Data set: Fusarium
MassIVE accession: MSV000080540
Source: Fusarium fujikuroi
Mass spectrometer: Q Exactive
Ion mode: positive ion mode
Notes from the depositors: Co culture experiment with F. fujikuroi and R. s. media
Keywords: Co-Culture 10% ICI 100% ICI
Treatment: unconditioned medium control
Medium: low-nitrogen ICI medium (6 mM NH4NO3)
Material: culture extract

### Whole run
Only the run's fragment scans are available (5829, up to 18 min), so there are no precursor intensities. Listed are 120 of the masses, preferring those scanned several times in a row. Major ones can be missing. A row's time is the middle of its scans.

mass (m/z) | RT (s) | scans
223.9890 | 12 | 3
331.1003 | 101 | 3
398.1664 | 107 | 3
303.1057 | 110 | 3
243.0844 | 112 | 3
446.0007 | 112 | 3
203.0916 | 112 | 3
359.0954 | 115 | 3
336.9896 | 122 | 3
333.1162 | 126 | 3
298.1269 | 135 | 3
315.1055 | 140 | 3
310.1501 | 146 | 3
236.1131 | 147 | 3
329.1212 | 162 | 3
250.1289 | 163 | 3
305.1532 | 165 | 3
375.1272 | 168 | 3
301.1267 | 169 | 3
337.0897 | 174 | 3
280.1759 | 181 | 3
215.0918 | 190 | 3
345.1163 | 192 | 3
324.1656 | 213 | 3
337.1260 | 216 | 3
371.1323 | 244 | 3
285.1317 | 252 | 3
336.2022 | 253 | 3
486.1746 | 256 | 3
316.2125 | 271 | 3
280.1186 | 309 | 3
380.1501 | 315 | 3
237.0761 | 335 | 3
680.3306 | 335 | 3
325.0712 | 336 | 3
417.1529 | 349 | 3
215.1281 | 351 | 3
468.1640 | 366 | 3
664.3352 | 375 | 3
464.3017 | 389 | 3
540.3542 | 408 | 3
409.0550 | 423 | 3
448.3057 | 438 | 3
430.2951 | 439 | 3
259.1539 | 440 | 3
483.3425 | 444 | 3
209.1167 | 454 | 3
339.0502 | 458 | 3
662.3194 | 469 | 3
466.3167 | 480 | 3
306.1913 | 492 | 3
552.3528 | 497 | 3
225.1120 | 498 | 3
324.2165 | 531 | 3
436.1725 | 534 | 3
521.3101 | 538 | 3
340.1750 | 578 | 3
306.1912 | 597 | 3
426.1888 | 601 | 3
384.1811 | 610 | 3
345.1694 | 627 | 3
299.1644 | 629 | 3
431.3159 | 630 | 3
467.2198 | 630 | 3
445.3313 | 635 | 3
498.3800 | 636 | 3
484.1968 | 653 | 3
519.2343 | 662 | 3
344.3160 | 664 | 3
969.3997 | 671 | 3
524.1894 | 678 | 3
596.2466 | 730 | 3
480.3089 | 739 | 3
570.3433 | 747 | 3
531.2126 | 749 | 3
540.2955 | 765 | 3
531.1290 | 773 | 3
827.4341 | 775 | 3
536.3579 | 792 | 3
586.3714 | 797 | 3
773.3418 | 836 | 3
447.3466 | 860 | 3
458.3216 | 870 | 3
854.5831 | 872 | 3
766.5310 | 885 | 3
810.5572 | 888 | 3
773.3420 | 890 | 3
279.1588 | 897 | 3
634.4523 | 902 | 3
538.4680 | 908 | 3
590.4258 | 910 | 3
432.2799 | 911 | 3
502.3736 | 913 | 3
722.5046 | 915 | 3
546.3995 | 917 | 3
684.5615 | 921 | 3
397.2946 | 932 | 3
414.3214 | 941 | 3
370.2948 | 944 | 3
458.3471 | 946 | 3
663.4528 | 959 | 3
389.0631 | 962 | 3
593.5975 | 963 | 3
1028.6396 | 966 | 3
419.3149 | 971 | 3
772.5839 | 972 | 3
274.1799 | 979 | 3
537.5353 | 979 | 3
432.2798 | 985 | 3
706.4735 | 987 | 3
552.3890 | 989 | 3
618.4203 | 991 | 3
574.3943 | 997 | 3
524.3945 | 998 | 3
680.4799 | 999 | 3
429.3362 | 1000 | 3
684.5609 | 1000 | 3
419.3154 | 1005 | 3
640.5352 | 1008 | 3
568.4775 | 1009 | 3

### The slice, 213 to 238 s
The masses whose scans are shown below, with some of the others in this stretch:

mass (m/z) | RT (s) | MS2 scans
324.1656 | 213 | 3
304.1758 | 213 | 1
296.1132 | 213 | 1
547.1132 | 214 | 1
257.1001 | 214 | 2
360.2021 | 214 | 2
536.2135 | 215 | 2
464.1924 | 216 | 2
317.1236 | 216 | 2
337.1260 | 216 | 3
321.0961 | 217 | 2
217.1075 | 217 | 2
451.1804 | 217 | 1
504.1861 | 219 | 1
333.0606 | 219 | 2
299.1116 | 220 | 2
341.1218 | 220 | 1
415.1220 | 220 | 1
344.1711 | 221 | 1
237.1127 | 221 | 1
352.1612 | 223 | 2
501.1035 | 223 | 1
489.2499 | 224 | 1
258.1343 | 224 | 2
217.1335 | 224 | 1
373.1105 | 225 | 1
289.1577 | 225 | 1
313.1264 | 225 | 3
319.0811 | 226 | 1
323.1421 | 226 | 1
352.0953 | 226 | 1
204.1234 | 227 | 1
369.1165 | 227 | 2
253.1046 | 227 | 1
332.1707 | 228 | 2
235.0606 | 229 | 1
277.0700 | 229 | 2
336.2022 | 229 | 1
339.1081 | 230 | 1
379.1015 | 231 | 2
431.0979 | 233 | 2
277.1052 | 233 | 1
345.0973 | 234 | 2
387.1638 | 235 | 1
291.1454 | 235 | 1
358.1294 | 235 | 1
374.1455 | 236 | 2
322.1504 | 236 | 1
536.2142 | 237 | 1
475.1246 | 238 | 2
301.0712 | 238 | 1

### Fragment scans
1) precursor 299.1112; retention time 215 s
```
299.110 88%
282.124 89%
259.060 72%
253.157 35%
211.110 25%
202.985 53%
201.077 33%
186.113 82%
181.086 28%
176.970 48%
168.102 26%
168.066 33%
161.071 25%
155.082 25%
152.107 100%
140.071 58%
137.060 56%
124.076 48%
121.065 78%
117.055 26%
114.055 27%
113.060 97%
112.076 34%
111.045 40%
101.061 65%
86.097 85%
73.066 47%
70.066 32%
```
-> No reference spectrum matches. Formula: undetermined. Mass differences fit C6H10O5 to 137.060. Fragments with one fitting formula: 124.076 C7H10NO+, 121.065 C8H9O+, 117.055 C5H9O3+, 114.055 C5H8NO2+, 113.060 C6H9O2+, 112.076 C6H10NO+, 111.045 C6H7O2+, 101.061 C5H9O2+, 86.097 C5H12N+, 73.066 C4H9O+, 70.066 C4H8N+. Possible markers: 86.097 (leucine or isoleucine immonium), 70.066 (proline immonium).

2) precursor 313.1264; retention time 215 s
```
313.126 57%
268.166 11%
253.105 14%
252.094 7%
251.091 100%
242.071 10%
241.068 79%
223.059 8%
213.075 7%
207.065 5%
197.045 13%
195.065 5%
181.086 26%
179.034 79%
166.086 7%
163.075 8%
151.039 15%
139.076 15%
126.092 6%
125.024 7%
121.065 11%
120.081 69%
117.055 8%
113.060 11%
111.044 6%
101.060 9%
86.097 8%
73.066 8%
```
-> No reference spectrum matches. Formula: undetermined. Mass differences fit C2H4O2 to 253.105. Fragments with one fitting formula: 126.092 C7H12NO+, 121.065 C8H9O+, 120.081 C8H10N+, 117.055 C5H9O3+, 113.060 C6H9O2+, 111.044 C6H7O2+, 101.060 C5H9O2+, 86.097 C5H12N+. Possible markers: 120.081 (phenylalanine immonium).

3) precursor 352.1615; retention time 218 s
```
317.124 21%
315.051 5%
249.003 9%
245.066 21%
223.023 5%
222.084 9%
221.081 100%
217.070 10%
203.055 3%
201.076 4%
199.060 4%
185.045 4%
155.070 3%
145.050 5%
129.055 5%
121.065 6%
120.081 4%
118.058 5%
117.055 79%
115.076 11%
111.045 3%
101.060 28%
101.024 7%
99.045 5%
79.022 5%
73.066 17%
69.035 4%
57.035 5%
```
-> Best ion formula, uncertain: C14H26NO9+.
Peak assignments:
  m/z 317.124 C14H21O8+
  m/z 221.081 C12H13O4+
  m/z 145.050 C6H9O4+
  m/z 129.055 C6H9O3+
  m/z 121.065 C8H9O+
  m/z 117.055 C5H9O3+
  m/z 115.076 C6H11O2+
  m/z 101.060 C5H9O2+
  m/z 101.024 C4H5O3+
  m/z 99.045 C5H7O2+
  m/z 73.066 C4H9O+
  m/z 57.035 C3H5O+

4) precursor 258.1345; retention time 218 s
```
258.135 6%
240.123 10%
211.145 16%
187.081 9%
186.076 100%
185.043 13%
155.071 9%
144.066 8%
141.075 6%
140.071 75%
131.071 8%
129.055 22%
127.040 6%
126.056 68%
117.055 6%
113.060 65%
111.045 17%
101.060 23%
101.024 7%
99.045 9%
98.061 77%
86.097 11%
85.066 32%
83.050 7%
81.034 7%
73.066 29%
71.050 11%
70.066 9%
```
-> Best ion formula, uncertain: C12H20NO5+.
Peak assignments:
  m/z 258.135 precursor
  m/z 240.123 C12H18NO4+
  m/z 186.076 C8H12NO4+
  m/z 155.071 C8H11O3+
  m/z 144.066 C6H10NO3+
  m/z 140.071 C7H10NO2+
  m/z 131.071 C6H11O3+
  m/z 129.055 C6H9O3+
  m/z 127.040 C6H7O3+
  m/z 126.056 C6H8NO2+
  m/z 117.055 C5H9O3+
  m/z 113.060 C6H9O2+
  m/z 111.045 C6H7O2+
  m/z 101.060 C5H9O2+
  m/z 101.024 C4H5O3+
  m/z 99.045 C5H7O2+
  m/z 98.061 C5H8NO+
  m/z 86.097 C5H12N+
  m/z 85.066 C5H9O+
  m/z 83.050 C5H7O+
  m/z 81.034 C5H5O+
  m/z 73.066 C4H9O+
  m/z 71.050 C4H7O+
  m/z 70.066 C4H8N+

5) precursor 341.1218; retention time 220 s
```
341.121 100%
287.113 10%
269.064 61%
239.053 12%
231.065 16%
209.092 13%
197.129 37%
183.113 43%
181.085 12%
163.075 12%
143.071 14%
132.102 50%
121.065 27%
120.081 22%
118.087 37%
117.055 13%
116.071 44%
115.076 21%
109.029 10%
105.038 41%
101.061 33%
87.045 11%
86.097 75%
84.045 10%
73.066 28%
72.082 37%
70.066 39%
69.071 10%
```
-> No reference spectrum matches. Formula: undetermined. Fragments with one fitting formula: 132.102 C6H14NO2+, 121.065 C8H9O+, 120.081 C8H10N+, 118.087 C5H12NO2+, 117.055 C5H9O3+, 116.071 C5H10NO2+, 115.076 C6H11O2+, 109.029 C6H5O2+, 101.061 C5H9O2+, 87.045 C4H7O2+, 86.097 C5H12N+, 84.045 C4H6NO+, 73.066 C4H9O+, 72.082 C4H10N+, 69.071 C5H9+. Possible markers: 120.081 (phenylalanine immonium), 86.097 (leucine or isoleucine immonium).

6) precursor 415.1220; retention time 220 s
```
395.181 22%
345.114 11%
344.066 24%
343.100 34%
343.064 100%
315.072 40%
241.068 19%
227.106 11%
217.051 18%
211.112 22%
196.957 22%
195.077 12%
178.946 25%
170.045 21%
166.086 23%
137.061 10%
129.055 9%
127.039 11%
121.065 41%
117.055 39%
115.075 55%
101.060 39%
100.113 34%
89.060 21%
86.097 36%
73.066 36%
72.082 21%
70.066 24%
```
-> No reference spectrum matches. Formula: undetermined. Fragments with one fitting formula: 121.065 C8H9O+, 117.055 C5H9O3+, 101.060 C5H9O2+, 100.113 C6H14N+, 89.060 C4H9O2+, 86.097 C5H12N+, 72.082 C4H10N+, 70.066 C4H8N+. Possible markers: 89.060 (polyethylene glycol unit), 86.097 (leucine or isoleucine immonium), 70.066 (proline immonium).

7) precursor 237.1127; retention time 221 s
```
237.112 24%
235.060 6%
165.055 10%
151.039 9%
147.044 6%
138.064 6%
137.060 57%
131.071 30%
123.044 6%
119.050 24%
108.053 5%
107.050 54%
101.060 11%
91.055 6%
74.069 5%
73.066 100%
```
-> Ion C13H17O4+, likely [M+H]+ of C13H16O4; structure open.
Peak assignments:
  m/z 237.112 precursor
  m/z 165.055 C9H9O3+
  m/z 151.039 C8H7O3+
  m/z 147.044 C9H7O2+
  m/z 137.060 C8H9O2+
  m/z 131.071 C6H11O3+
  m/z 123.044 C7H7O2+
  m/z 119.050 C8H7O+
  m/z 107.050 C7H7O+
  m/z 101.060 C5H9O2+
  m/z 91.055 C7H7+
  m/z 73.066 C4H9O+

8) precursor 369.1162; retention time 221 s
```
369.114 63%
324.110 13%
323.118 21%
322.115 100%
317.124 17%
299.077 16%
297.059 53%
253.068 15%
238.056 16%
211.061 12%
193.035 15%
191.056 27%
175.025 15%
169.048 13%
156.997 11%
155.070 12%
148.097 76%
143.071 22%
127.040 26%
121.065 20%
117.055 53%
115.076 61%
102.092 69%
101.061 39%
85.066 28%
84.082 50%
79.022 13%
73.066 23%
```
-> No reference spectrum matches. Formula: undetermined. Fragments with one fitting formula: 148.097 C6H14NO3+, 143.071 C7H11O3+, 127.040 C6H7O3+, 121.065 C8H9O+, 117.055 C5H9O3+, 115.076 C6H11O2+, 102.092 C5H12NO+, 101.061 C5H9O2+, 85.066 C5H9O+, 84.082 C5H10N+. Possible markers: 84.082 (lysine or pipecolate immonium).

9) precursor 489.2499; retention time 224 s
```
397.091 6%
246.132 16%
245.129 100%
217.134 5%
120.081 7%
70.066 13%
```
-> Composition C28H33N4O4+; not identified further. Class: Carboxylic acids and derivatives.
Peak assignments:
  m/z 245.129 C14H17N2O2+
  m/z 217.134 C13H17N2O+
  m/z 120.081 C8H10N+
  m/z 70.066 C4H8N+

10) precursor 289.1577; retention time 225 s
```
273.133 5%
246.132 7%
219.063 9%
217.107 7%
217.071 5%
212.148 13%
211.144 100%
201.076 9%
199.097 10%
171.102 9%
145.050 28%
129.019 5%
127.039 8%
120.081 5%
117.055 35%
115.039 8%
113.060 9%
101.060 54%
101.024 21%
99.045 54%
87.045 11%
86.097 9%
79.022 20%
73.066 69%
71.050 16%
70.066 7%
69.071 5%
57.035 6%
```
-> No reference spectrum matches. Ranked ion formulas (unconfirmed): C13H25N2O3S+, score 0.54. Top candidate: [M+H]+ of C13H24N2O3S. If C13H25N2O3S+: assigned ions: 211.144 C11H19N2O2+, 171.102 C9H15O3+, 127.039 C6H7O3+, 120.081 C8H10N+, 117.055 C5H9O3+, 115.039 C5H7O3+, 113.060 C6H9O2+, 101.060 C5H9O2+, 101.024 C4H5O3+, 99.045 C5H7O2+, 87.045 C4H7O2+, 86.097 C5H12N+, 79.022 C2H7OS+, 73.066 C4H9O+, 71.050 C4H7O+, 70.066 C4H8N+, 69.071 C5H9+, 57.035 C3H5O+.

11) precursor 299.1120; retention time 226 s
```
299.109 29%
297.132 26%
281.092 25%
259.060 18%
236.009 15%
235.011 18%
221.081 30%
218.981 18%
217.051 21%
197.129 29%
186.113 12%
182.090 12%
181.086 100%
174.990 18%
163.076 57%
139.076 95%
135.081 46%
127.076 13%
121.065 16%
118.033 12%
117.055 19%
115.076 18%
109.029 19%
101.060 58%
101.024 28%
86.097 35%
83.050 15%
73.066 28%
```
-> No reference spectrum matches. Formula: undetermined. Fragments with one fitting formula: 135.081 C9H11O+, 127.076 C7H11O2+, 121.065 C8H9O+, 117.055 C5H9O3+, 115.076 C6H11O2+, 109.029 C6H5O2+, 101.060 C5H9O2+, 101.024 C4H5O3+, 86.097 C5H12N+, 83.050 C5H7O+, 73.066 C4H9O+. Possible markers: 86.097 (leucine or isoleucine immonium).

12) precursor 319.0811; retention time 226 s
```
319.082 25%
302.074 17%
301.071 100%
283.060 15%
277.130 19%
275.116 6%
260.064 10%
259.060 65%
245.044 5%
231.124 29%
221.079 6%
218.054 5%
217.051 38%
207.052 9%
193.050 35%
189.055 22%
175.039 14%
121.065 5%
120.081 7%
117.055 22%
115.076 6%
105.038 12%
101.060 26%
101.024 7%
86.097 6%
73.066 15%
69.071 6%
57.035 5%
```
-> Ion C16H15O7+, likely [M+H]+ of C16H14O7; structure open.
Peak assignments:
  m/z 319.082 precursor
  m/z 301.071 C16H13O6+
  m/z 283.060 C16H11O5+
  m/z 259.060 C14H11O5+
  m/z 245.044 C13H9O5+
  m/z 217.051 C12H9O4+
  m/z 193.050 C10H9O4+
  m/z 189.055 C11H9O3+
  m/z 175.039 C10H7O3+
  m/z 121.065 C8H9O+
  m/z 117.055 C5H9O3+
  m/z 101.060 C5H9O2+
  m/z 101.024 C4H5O3+
  m/z 73.066 C4H9O+
  m/z 69.071 C5H9+
  m/z 57.035 C3H5O+

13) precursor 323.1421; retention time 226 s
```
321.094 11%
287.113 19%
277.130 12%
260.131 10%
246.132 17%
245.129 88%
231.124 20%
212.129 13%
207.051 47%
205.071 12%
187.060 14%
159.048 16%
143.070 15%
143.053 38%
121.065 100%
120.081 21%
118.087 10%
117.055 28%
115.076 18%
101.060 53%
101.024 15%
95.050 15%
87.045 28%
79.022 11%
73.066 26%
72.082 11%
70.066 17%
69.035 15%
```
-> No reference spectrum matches. Ranked ion formulas (unconfirmed): C16H23N2O3S+, score 0.51. Top candidate: [M+H]+ of C16H22N2O3S. If C16H23N2O3S+: assigned ions: 245.129 C14H17N2O2+, 212.129 C11H18NO3+, 159.048 C7H11O2S+, 143.070 C7H11O3+, 143.053 C7H11OS+, 121.065 C8H9O+, 120.081 C8H10N+, 118.087 C5H12NO2+, 117.055 C5H9O3+, 115.076 C6H11O2+, 101.060 C5H9O2+, 101.024 C4H5O3+, 95.050 C6H7O+, 87.045 C4H7O2+, 79.022 C2H7OS+, 73.066 C4H9O+, 72.082 C4H10N+, 70.066 C4H8N+, 69.035 C4H5O+.

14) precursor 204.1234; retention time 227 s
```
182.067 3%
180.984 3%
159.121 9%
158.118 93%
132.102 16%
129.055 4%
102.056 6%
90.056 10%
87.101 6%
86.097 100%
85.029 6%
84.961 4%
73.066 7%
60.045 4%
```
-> Composition C9H18NO4+; not identified further.
Peak assignments:
  m/z 158.118 C8H16NO2+
  m/z 132.102 C6H14NO2+
  m/z 129.055 C6H9O3+
  m/z 102.056 C4H8NO2+
  m/z 90.056 C3H8NO2+
  m/z 86.097 C5H12N+
  m/z 85.029 C4H5O2+
  m/z 73.066 C4H9O+
  m/z 60.045 C2H6NO+

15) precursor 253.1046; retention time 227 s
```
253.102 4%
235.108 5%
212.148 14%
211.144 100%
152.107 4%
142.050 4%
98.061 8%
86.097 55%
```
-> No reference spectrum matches. Formula: undetermined.

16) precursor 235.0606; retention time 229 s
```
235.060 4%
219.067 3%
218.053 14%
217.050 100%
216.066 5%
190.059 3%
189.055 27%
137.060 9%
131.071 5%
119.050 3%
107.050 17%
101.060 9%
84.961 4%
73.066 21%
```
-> Composition C12H11O5+; not identified further.
Peak assignments:
  m/z 235.060 precursor
  m/z 217.050 C12H9O4+
  m/z 189.055 C11H9O3+
  m/z 137.060 C8H9O2+
  m/z 107.050 C7H7O+

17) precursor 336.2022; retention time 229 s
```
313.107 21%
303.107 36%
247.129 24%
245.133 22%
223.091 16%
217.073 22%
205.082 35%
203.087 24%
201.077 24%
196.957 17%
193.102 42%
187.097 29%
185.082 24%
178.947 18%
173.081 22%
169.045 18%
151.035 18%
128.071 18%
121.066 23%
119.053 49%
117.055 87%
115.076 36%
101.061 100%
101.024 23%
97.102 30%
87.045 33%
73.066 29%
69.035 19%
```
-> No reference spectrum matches. Formula: undetermined. Fragments with one fitting formula: 128.071 C6H10NO2+, 121.066 C8H9O+, 117.055 C5H9O3+, 115.076 C6H11O2+, 101.061 C5H9O2+, 101.024 C4H5O3+, 97.102 C7H13+, 87.045 C4H7O2+, 73.066 C4H9O+.

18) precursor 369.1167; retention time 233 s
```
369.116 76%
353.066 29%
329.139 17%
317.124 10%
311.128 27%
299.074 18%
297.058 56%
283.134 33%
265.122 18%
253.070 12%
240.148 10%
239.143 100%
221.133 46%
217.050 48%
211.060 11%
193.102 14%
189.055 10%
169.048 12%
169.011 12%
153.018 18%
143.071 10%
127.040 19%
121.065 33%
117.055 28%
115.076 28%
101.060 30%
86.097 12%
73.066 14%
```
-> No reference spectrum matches. Formula: undetermined. Fragments with one fitting formula: 143.071 C7H11O3+, 127.040 C6H7O3+, 121.065 C8H9O+, 117.055 C5H9O3+, 115.076 C6H11O2+, 101.060 C5H9O2+, 86.097 C5H12N+, 73.066 C4H9O+.

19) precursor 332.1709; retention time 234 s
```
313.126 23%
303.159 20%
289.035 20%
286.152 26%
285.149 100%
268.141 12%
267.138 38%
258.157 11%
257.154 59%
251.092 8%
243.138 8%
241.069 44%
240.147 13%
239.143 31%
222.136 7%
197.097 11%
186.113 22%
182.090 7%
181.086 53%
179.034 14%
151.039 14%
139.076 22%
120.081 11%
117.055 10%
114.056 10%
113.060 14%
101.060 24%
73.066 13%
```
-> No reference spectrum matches. Formula: undetermined. Mass differences fit C6H10O4 to 186.113. Fragments with one fitting formula: 120.081 C8H10N+, 117.055 C5H9O3+, 114.056 C5H8NO2+, 113.060 C6H9O2+, 101.060 C5H9O2+.

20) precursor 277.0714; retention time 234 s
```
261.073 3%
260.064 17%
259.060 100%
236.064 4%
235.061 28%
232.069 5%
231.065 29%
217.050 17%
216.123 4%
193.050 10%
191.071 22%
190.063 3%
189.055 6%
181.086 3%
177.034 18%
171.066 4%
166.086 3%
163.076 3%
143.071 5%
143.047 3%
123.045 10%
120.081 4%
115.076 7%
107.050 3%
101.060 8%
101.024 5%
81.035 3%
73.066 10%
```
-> Ion C14H13O6+, likely [M+H]+ of C14H12O6; structure open.
Peak assignments:
  m/z 259.060 C14H11O5+
  m/z 235.061 C12H11O5+
  m/z 231.065 C13H11O4+
  m/z 217.050 C12H9O4+
  m/z 193.050 C10H9O4+
  m/z 191.071 C11H11O3+
  m/z 189.055 C11H9O3+
  m/z 123.045 C7H7O2+
  m/z 101.024 C4H5O3+

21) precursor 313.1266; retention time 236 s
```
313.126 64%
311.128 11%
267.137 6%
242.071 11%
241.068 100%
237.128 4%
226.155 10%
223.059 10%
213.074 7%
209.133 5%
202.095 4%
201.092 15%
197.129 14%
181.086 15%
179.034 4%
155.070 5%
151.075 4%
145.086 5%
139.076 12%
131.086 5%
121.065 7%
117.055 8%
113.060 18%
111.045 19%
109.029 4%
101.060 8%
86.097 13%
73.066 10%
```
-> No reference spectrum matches. Formula: undetermined. Mass differences fit C5H8O4 to 181.086. Fragments with one fitting formula: 145.086 C7H13O3+, 121.065 C8H9O+, 117.055 C5H9O3+, 113.060 C6H9O2+, 111.045 C6H7O2+, 101.060 C5H9O2+, 86.097 C5H12N+, 73.066 C4H9O+.

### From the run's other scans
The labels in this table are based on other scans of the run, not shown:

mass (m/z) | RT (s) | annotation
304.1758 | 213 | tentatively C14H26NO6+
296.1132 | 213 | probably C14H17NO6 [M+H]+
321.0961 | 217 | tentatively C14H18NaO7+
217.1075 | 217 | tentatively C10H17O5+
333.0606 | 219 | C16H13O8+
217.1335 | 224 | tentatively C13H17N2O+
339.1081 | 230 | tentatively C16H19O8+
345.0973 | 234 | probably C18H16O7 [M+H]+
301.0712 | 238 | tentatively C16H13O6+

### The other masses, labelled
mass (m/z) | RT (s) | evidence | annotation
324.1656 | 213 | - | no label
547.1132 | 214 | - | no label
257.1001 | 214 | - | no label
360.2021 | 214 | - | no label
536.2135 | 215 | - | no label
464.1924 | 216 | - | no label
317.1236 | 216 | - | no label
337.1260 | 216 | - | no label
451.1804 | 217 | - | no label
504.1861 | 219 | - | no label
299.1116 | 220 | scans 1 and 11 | no label
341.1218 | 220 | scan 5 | no label
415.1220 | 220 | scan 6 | no label
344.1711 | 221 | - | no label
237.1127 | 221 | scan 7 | probably C13H16O4 [M+H]+
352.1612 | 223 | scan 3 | tentatively C14H26NO9+
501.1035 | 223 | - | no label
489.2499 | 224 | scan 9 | C28H33N4O4+
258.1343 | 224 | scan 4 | tentatively C12H20NO5+
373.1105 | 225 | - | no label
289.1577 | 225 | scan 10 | no label
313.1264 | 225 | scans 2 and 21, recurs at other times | no label (perhaps background, or a peak's tail)
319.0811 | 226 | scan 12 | probably C16H14O7 [M+H]+
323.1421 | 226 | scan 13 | no label
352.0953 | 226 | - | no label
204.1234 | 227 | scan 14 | C9H18NO4+
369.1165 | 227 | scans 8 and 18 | no label
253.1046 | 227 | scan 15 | no label
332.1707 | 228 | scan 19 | no label
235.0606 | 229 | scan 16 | C12H11O5+
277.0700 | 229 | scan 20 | probably C14H12O6 [M+H]+
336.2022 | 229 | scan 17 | no label
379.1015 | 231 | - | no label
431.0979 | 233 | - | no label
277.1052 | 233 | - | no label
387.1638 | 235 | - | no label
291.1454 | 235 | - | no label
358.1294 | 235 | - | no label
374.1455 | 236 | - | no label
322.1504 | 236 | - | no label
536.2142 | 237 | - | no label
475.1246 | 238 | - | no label